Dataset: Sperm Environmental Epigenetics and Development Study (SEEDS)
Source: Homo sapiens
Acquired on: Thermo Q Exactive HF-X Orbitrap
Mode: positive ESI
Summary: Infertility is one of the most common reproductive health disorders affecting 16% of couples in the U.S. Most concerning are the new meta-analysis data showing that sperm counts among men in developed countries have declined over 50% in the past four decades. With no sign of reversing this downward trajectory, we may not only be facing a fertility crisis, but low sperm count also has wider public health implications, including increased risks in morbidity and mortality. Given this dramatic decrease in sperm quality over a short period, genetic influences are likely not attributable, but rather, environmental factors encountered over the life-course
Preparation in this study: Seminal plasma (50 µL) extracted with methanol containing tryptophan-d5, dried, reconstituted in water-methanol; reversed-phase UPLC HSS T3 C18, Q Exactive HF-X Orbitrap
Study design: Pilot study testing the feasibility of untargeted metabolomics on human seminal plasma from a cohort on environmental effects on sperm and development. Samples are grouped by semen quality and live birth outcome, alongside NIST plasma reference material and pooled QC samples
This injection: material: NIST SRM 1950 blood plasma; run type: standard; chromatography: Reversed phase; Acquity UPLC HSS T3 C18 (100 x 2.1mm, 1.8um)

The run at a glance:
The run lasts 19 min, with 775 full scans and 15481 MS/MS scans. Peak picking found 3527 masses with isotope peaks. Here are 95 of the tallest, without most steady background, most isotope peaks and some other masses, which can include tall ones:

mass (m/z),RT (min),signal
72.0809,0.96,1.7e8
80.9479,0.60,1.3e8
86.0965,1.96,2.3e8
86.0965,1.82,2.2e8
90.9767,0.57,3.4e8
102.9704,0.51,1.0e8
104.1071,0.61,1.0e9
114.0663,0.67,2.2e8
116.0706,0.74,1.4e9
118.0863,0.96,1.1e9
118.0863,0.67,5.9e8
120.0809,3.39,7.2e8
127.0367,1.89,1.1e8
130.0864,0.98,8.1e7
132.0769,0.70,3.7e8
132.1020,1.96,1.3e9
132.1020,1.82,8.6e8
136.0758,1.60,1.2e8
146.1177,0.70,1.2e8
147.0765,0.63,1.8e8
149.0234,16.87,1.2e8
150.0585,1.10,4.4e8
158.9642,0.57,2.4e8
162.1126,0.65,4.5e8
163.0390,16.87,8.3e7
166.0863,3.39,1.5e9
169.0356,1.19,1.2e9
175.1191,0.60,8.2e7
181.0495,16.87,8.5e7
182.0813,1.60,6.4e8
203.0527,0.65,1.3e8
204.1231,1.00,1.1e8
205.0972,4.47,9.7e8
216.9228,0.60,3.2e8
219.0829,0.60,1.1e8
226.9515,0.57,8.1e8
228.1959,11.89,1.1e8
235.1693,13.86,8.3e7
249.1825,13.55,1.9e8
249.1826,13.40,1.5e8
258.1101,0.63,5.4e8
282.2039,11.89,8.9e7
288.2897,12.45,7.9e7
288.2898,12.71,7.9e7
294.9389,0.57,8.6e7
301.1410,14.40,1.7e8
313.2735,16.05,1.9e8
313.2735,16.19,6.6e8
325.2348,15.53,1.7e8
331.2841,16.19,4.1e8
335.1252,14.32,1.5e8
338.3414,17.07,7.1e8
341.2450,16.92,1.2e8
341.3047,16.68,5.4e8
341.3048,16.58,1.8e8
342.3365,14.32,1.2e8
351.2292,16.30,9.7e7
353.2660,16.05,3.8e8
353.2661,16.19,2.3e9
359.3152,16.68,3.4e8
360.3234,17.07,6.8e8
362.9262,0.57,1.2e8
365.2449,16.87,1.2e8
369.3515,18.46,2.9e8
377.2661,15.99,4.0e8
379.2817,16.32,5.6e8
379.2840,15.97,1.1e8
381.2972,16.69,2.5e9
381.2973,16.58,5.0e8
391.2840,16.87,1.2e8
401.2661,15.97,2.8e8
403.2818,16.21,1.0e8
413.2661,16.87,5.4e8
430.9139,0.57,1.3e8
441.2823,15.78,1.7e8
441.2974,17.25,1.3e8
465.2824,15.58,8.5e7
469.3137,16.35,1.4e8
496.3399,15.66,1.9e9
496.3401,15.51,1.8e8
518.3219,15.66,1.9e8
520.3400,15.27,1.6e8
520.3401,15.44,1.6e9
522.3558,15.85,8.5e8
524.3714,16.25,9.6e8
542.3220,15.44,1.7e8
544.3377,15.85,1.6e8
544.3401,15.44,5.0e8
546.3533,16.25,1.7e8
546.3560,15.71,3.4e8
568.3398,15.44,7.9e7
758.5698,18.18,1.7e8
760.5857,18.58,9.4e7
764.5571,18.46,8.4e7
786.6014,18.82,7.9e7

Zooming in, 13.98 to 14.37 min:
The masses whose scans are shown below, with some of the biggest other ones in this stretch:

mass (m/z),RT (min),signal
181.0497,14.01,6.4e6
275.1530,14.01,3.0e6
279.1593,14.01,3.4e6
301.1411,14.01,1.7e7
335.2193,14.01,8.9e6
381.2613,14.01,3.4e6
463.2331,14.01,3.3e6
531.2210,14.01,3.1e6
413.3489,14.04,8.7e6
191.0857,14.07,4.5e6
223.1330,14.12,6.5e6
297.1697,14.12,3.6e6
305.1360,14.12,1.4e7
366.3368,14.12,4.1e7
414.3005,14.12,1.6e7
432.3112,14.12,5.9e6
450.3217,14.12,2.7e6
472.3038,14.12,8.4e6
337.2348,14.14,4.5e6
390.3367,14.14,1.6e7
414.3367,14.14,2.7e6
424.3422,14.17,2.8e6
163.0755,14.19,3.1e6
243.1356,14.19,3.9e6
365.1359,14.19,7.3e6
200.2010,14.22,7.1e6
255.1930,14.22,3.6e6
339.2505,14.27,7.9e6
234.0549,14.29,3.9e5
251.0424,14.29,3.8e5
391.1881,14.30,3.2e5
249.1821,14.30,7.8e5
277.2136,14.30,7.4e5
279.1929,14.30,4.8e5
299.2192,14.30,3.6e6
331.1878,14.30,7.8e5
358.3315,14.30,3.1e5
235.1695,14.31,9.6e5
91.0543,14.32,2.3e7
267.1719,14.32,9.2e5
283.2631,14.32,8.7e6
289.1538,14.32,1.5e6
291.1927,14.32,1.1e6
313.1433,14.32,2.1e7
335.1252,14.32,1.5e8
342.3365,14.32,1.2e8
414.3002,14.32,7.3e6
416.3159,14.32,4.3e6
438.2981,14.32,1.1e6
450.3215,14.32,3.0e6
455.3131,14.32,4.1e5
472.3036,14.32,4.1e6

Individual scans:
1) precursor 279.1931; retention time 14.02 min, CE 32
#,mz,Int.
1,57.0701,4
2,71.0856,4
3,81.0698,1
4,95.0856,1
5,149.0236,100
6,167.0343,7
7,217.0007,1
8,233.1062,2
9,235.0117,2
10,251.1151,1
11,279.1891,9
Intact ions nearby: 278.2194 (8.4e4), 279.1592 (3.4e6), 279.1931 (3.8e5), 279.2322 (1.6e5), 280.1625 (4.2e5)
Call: Formula candidates: C15H28NaO3+ 0.35. The spectrum may be mixed.

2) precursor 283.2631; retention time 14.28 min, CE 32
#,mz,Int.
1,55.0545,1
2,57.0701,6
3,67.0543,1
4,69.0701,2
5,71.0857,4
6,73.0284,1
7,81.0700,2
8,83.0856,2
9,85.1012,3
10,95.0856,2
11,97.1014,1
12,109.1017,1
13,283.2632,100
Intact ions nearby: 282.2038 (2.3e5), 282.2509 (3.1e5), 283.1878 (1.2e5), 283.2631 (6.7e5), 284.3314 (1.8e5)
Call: Composition C18H35O2+; not identified further.
Fragment ions: 55.0545 C4H7+; 57.0701 C4H9+; 67.0543 C5H7+; 69.0701 C5H9+; 71.0857 C5H11+; 73.0284 C3H5O2+; 81.0700 C6H9+; 83.0856 C6H11+; 85.1012 C6H13+; 95.0856 C7H11+; 97.1014 C7H13+; 109.1017 C8H13+; 283.2632 C18H35O2+ (precursor)

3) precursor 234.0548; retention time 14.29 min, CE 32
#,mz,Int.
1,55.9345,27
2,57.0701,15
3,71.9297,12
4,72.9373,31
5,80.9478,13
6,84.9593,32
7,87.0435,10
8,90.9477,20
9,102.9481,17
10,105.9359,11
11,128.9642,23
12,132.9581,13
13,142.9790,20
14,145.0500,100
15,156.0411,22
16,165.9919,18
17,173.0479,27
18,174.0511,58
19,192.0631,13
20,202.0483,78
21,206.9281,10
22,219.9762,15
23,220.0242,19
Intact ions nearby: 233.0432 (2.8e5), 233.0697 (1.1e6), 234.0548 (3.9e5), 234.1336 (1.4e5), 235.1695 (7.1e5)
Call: Precursor loses C5H8 to 165.9919. Fragments with one fitting formula: 145.0500 C6H9O4+, 57.0701 C4H9+.

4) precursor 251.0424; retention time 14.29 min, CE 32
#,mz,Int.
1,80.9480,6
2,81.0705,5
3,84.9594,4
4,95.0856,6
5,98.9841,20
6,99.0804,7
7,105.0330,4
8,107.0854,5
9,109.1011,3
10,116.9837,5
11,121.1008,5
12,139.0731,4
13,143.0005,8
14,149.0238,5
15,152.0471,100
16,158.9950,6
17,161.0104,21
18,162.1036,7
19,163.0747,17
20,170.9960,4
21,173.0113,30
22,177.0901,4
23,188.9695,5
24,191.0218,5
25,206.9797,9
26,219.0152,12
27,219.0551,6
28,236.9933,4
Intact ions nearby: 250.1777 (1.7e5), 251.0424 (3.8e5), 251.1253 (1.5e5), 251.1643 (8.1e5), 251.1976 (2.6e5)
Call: Fragments with one fitting formula: 99.0804 C6H11O+. Formula candidates: C8H12ClN2O5+ 0.09. The spectrum may be mixed.

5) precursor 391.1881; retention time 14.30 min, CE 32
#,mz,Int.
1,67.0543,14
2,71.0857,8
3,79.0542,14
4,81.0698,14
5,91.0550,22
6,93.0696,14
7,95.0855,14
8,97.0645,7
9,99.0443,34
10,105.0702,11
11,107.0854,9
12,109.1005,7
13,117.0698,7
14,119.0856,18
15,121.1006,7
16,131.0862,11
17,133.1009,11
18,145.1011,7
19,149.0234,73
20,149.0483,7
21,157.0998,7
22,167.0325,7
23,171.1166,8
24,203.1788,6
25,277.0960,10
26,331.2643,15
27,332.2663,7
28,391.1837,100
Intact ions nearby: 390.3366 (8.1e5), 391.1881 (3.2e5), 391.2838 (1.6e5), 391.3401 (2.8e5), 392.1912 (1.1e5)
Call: Fragments with one fitting formula: 171.1166 C13H15+, 145.1011 C11H13+, 133.1009 C10H13+, 119.0856 C9H11+, 117.0698 C9H9+, 107.0854 C8H11+, 105.0702 C8H9+, 99.0443 C5H7O2+, 97.0645 C6H9O+, 95.0855 C7H11+, 93.0696 C7H9+, 81.0698 C6H9+, 79.0542 C6H7+, 71.0857 C5H11+, 67.0543 C5H7+. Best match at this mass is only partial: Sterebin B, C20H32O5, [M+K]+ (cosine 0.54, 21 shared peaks). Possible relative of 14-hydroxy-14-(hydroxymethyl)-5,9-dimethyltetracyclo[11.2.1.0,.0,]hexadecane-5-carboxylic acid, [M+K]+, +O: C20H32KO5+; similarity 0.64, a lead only. The spectrum may be mixed.

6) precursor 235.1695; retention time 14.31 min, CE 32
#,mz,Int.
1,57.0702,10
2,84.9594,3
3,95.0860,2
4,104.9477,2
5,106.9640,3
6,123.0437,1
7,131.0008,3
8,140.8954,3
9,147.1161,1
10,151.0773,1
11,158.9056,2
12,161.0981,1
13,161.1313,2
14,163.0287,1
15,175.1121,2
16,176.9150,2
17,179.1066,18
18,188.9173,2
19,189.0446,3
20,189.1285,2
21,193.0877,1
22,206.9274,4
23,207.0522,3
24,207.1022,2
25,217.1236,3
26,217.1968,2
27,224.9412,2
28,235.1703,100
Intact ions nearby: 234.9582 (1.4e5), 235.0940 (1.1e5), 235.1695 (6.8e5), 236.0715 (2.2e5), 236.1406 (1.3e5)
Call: Composition C15H23O2+; not identified further. The spectrum may be mixed.

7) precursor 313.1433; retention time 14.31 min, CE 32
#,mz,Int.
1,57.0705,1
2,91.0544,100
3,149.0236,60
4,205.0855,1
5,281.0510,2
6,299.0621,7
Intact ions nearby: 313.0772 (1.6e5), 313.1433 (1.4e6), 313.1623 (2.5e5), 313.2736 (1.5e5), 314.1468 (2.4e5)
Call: Likely Benzyl butyl phthalate, CCCCOC(=O)c1ccccc1C(=O)OCc1ccccc1 or a close isomer (C19H20O4, [M+H]+).
Fragment ions: 91.0544 C7H7+; 149.0236 C8H5O3+

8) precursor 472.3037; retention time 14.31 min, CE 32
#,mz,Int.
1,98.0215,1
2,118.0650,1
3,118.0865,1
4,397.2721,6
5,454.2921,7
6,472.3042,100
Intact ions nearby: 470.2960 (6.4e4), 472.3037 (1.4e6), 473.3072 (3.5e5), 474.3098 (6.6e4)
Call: Tentatively glycodeoxycholic acid, CC(CCC(=O)NCC(=O)O)C1CCC2C3CCC4CC(O)CCC4(C)C3CC(O)C12C (C26H43NO5, [M+Na]+). Likely class: Steroids and steroid derivatives.
Fragment ions: 98.0215 C2H5NNaO2+; 118.0650 C8H8N+; 118.0865 C5H12NO2+; 397.2721 C24H38NaO3+ (C2H5NO2 lost); 454.2921 C26H41NNaO4+ (H2O lost); 472.3042 C26H43NNaO5+ (precursor)
Candidates for C26H43NO5 [M+Na]+, with the chance of each: 54% glycodeoxycholic acid, CC(CCC(=O)NCC(=O)O)C1CCC2C3CCC4CC(O)CCC4(C)C3CC(O)C12C; 7% Glycoursodeoxycholic acid, CC(CCC(=O)NCC(=O)O)C1CCC2C3C(O)CC4CC(O)CCC4(C)C3CCC12C; 4% Glycohyodeoxycholic acid, CC(CCC(=O)NCC(=O)O)C1CCC2C3CC(O)C4CC(O)CCC4(C)C3CCC12C; 35% none of these

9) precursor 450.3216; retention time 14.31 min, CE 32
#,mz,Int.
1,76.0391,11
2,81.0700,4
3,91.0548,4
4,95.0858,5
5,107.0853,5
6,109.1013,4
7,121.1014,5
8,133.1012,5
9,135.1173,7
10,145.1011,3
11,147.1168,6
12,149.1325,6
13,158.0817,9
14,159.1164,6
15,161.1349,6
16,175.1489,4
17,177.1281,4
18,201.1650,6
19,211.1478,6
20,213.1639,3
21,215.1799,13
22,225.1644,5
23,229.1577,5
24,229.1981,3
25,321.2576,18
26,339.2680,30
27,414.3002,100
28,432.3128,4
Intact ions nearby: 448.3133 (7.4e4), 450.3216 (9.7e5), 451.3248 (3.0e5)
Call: Appears at about the same time as scan 8, and together they fit one molecule, C26H43NO5, as [M+Na]+ there and [M+H]+ here. From this scan alone: Glycoursodeoxycholic acid, CC(CCC(=O)NCC(=O)O)C1CCC2C3C(O)CC4CC(O)CCC4(C)C3CCC12C or a close isomer (C26H43NO5, [M+H]+).
Fragment ions: 76.0391 C2H6NO2+; 81.0700 C6H9+; 91.0548 C7H7+; 95.0858 C7H11+; 107.0853 C8H11+; 109.1013 C8H13+; 121.1014 C9H13+; 133.1012 C10H13+; 135.1173 C10H15+; 147.1168 C11H15+; 149.1325 C11H17+; 158.0817 C7H12NO3+; 159.1164 C12H15+; 175.1489 C13H19+; 201.1650 C15H21+; 211.1478 C16H19+; 215.1799 C16H23+; 225.1644 C17H21+; 321.2576 C24H33+; 339.2680 C24H35O+; 414.3002 C26H40NO3+ (2 H2O lost); 432.3128 C26H42NO4+ (H2O lost)

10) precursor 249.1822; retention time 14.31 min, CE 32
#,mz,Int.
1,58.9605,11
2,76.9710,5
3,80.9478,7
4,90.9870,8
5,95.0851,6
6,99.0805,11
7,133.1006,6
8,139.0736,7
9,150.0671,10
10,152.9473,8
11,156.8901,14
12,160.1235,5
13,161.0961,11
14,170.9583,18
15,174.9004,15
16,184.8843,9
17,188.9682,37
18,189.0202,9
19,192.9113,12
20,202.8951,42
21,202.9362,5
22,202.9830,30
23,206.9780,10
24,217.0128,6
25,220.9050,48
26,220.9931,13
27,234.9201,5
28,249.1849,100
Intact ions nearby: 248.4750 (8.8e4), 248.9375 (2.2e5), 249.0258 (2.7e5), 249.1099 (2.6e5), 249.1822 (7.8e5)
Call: Likely inorganic or metal-containing ion. The spectrum may be mixed.

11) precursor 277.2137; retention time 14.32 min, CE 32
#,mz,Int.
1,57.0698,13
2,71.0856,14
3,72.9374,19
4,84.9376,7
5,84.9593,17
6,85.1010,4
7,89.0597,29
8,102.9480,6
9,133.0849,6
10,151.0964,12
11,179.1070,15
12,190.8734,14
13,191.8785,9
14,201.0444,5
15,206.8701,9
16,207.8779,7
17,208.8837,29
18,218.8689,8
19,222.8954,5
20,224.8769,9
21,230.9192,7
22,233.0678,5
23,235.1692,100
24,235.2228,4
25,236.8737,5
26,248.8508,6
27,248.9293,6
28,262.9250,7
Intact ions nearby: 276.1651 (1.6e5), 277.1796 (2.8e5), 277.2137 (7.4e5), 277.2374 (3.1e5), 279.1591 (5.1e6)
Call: Best ion formula, uncertain: C18H29O2+. The spectrum may be mixed.
Fragment ions: 57.0698 C4H9+; 71.0856 C5H11+; 85.1010 C6H13+; 179.1070 C11H15O2+ (C7H14 lost); 235.1692 C15H23O2+ (C3H6 lost)

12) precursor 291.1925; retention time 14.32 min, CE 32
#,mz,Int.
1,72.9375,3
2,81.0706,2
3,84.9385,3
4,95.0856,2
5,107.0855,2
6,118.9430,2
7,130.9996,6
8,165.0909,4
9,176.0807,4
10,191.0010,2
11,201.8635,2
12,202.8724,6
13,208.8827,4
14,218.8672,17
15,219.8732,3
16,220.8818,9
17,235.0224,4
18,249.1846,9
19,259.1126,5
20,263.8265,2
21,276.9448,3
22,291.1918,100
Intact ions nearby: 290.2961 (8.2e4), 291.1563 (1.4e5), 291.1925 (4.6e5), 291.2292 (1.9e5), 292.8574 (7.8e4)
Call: Composition C16H28NaO3+; not identified further. Another ion of the same compound would help confirm this.

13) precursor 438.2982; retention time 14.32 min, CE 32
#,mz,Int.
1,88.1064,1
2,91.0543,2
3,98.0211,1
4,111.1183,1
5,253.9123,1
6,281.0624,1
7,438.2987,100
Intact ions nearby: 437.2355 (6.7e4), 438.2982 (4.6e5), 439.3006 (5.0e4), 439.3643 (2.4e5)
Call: Composition C26H41NNaO3+; not identified further. Another ion of the same compound would help confirm this.
Fragment ions: 91.0543 C7H7+; 98.0211 C2H5NNaO2+; 438.2987 C26H41NNaO3+ (precursor)

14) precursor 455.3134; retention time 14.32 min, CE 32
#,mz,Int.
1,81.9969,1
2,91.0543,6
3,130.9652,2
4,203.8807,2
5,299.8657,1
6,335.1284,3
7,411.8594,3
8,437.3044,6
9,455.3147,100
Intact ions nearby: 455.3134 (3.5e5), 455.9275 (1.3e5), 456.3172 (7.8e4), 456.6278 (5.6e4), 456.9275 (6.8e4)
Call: Composition C27H44NaO4+; not identified further. Another ion of the same compound would help confirm this.

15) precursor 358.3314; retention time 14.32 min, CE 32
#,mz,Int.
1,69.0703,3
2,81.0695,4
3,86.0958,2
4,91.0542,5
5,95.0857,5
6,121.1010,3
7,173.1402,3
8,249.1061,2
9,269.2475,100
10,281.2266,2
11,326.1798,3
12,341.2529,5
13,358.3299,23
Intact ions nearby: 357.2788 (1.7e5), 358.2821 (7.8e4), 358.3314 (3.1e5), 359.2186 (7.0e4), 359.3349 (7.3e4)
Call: Best ion formula, uncertain: C21H44NO3+.
Fragment ions: 81.0695 C6H9+; 91.0542 C7H7+; 95.0857 C7H11+; 269.2475 C17H33O2+ (C4H11NO lost); 358.3299 C21H44NO3+ (precursor)

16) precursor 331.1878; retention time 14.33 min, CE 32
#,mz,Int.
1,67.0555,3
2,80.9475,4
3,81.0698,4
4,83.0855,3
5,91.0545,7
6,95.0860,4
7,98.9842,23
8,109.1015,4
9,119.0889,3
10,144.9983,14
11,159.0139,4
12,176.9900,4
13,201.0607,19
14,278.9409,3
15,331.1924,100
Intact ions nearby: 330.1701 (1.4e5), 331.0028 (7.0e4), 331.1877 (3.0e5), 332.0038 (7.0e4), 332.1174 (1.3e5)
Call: Fragments with one fitting formula: 109.1015 C8H13+, 95.0860 C7H11+, 91.0545 C7H7+, 83.0855 C6H11+, 81.0698 C6H9+. Possible markers: 91.0545 (benzyl or tropylium).

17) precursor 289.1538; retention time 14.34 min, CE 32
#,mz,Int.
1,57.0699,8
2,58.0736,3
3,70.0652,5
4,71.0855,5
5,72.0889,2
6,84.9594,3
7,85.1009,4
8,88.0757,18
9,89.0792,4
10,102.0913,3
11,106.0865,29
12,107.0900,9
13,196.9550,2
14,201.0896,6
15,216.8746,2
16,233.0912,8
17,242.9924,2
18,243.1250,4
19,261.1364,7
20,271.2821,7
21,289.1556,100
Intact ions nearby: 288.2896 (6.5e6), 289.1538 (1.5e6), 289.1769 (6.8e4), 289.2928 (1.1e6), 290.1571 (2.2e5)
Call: Precursor loses C4H8 to 233.0912. Fragments with one fitting formula: 106.0865 C4H12NO2+, 102.0913 C5H12NO+, 88.0757 C4H10NO+, 85.1009 C6H13+, 71.0855 C5H11+, 70.0652 C4H8N+, 57.0699 C4H9+. Possible markers: 70.0652 (proline immonium).

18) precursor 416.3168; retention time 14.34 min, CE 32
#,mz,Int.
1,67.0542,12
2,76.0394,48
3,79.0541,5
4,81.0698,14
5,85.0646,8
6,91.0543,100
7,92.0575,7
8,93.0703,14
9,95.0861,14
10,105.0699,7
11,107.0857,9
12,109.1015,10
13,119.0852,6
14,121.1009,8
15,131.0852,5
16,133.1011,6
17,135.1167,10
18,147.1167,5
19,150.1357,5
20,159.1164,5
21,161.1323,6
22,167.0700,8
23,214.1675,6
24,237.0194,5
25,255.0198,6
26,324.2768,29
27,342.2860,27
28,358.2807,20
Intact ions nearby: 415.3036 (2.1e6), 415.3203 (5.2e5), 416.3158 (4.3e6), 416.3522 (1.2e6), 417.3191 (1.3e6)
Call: C26H42NO3+; most likely C26H41NO3 as [M+H]+. No structure assigned.
Fragment ions: 67.0542 C5H7+; 76.0394 C2H6NO2+; 79.0541 C6H7+; 81.0698 C6H9+; 85.0646 C5H9O+; 91.0543 C7H7+; 93.0703 C7H9+; 95.0861 C7H11+; 105.0699 C8H9+; 107.0857 C8H11+; 109.1015 C8H13+; 119.0852 C9H11+; 121.1009 C9H13+; 131.0852 C10H11+; 133.1011 C10H13+; 135.1167 C10H15+; 147.1167 C11H15+; 159.1164 C12H15+; 161.1323 C12H17+; 167.0700 C9H11O3+

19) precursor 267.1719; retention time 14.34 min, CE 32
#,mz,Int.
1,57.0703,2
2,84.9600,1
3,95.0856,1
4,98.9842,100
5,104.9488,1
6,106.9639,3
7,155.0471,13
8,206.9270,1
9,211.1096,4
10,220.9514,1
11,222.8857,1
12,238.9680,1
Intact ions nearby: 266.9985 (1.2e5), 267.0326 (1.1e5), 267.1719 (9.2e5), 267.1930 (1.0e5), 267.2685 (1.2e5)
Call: Tributyl phosphate, CCCCOP(=O)(OCCCC)OCCCC; C12H27O4P, [M+H]+. No standard was run.
Fragment ions: 98.9842 H4O4P+; 155.0471 C4H12O4P+; 211.1096 C8H20O4P+ (*OP(=O)(OCCCC)OCCCC)
Candidates for C12H27O4P [M+H]+, with the chance of each: 91% Tributyl phosphate, CCCCOP(=O)(OCCCC)OCCCC; 9% none of these

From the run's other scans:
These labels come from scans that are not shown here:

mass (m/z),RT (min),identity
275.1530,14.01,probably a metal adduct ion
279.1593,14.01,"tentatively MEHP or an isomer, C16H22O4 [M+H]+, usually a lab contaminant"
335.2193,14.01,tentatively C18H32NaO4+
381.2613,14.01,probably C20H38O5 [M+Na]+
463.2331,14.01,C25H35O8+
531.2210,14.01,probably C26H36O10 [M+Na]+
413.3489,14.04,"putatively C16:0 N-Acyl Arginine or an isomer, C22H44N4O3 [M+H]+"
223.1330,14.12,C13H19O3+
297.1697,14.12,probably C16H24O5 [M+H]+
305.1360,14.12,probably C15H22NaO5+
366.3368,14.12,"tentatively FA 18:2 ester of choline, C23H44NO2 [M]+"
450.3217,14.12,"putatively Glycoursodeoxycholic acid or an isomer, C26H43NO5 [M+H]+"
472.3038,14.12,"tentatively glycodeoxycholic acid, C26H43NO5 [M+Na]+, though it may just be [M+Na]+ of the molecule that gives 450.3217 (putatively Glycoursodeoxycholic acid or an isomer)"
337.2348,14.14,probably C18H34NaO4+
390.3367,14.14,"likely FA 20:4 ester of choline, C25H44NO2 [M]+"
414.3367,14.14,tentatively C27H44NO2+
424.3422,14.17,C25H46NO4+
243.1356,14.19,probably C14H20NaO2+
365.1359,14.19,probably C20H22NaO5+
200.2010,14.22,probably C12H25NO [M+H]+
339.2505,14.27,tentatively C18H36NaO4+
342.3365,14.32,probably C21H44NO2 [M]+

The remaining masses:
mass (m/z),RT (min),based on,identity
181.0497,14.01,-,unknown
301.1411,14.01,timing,"probably [M+Na]+ of the molecule that gives 279.1593 (tentatively MEHP or an isomer), usually a lab contaminant"
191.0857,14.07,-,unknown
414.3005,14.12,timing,probably [M+H-2H2O]+ of the molecule that gives 450.3217 (putatively Glycoursodeoxycholic acid or an isomer)
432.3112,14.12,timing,probably [M+H-H2O]+ of the molecule that gives 450.3217 (putatively Glycoursodeoxycholic acid or an isomer)
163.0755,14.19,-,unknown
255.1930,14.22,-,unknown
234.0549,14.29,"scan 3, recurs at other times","unknown (perhaps background, or a peak's tail)"
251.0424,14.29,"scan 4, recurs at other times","unknown (perhaps background, or a peak's tail)"
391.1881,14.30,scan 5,unknown
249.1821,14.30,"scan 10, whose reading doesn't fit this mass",unknown
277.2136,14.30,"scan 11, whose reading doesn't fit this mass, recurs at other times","unknown (perhaps background, or a peak's tail)"
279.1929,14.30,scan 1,unknown
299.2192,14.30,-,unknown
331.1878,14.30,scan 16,unknown
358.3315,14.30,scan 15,tentatively C21H44NO3+
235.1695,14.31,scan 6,probably C15H23O2+ (the spectrum may be mixed)
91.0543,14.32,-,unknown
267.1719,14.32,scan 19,"Tributyl phosphate, C12H27O4P [M+H]+, usually a lab contaminant"
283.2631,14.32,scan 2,C18H35O2+
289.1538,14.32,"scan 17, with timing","probably [M+Na]+ of the molecule that gives 267.1719 (Tributyl phosphate), usually a lab contaminant"
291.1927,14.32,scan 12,probably C16H28NaO3+
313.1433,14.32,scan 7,"likely Benzyl butyl phthalate or an isomer, C19H20O4 [M+H]+, usually a lab contaminant"
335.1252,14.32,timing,"probably [M+Na]+ of the molecule that gives 313.1433 (likely Benzyl butyl phthalate or an isomer), usually a lab contaminant"
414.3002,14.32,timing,probably [M+H-2H2O]+ of the molecule that gives 450.3215 (Glycoursodeoxycholic acid or an isomer)
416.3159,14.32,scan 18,probably C26H41NO3 [M+H]+
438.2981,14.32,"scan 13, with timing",probably [M+Na]+ of the molecule that gives 416.3159 (C26H41NO3)
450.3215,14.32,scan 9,"Glycoursodeoxycholic acid or an isomer, C26H43NO5 [M+H]+"
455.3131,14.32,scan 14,probably C27H44NaO4+
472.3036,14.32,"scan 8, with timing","tentatively glycodeoxycholic acid, C26H43NO5 [M+Na]+, though it may just be [M+Na]+ of the molecule that gives 450.3215 (Glycoursodeoxycholic acid or an isomer)"

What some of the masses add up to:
- At 14.01 min, 2 masses probably come from one molecule, tentatively MEHP or an isomer (C16H22O4), usually a lab contaminant: 279.1593 [M+H]+ and 301.1411 [M+Na]+.
- At 14.12 min, 3 masses probably come from one molecule, putatively Glycoursodeoxycholic acid or an isomer (C26H43NO5): 450.3217 [M+H]+, 432.3112 [M+H-H2O]+ and 414.3005 [M+H-2H2O]+.
- At 14.32 min, 2 masses probably come from one molecule, likely Benzyl butyl phthalate or an isomer (C19H20O4), usually a lab contaminant: 313.1433 [M+H]+ and 335.1252 [M+Na]+.
- At 14.32 min, 2 masses probably come from one molecule, Glycoursodeoxycholic acid or an isomer (C26H43NO5): 450.3215 [M+H]+ and 414.3002 [M+H-2H2O]+.
- At 14.32 min, 2 masses probably come from one molecule, Tributyl phosphate (C12H27O4P), usually a lab contaminant: 267.1719 [M+H]+ and 289.1538 [M+Na]+.
- At 14.32 min, 2 masses probably come from one molecule, C26H41NO3: 416.3159 [M+H]+ and 438.2981 [M+Na]+.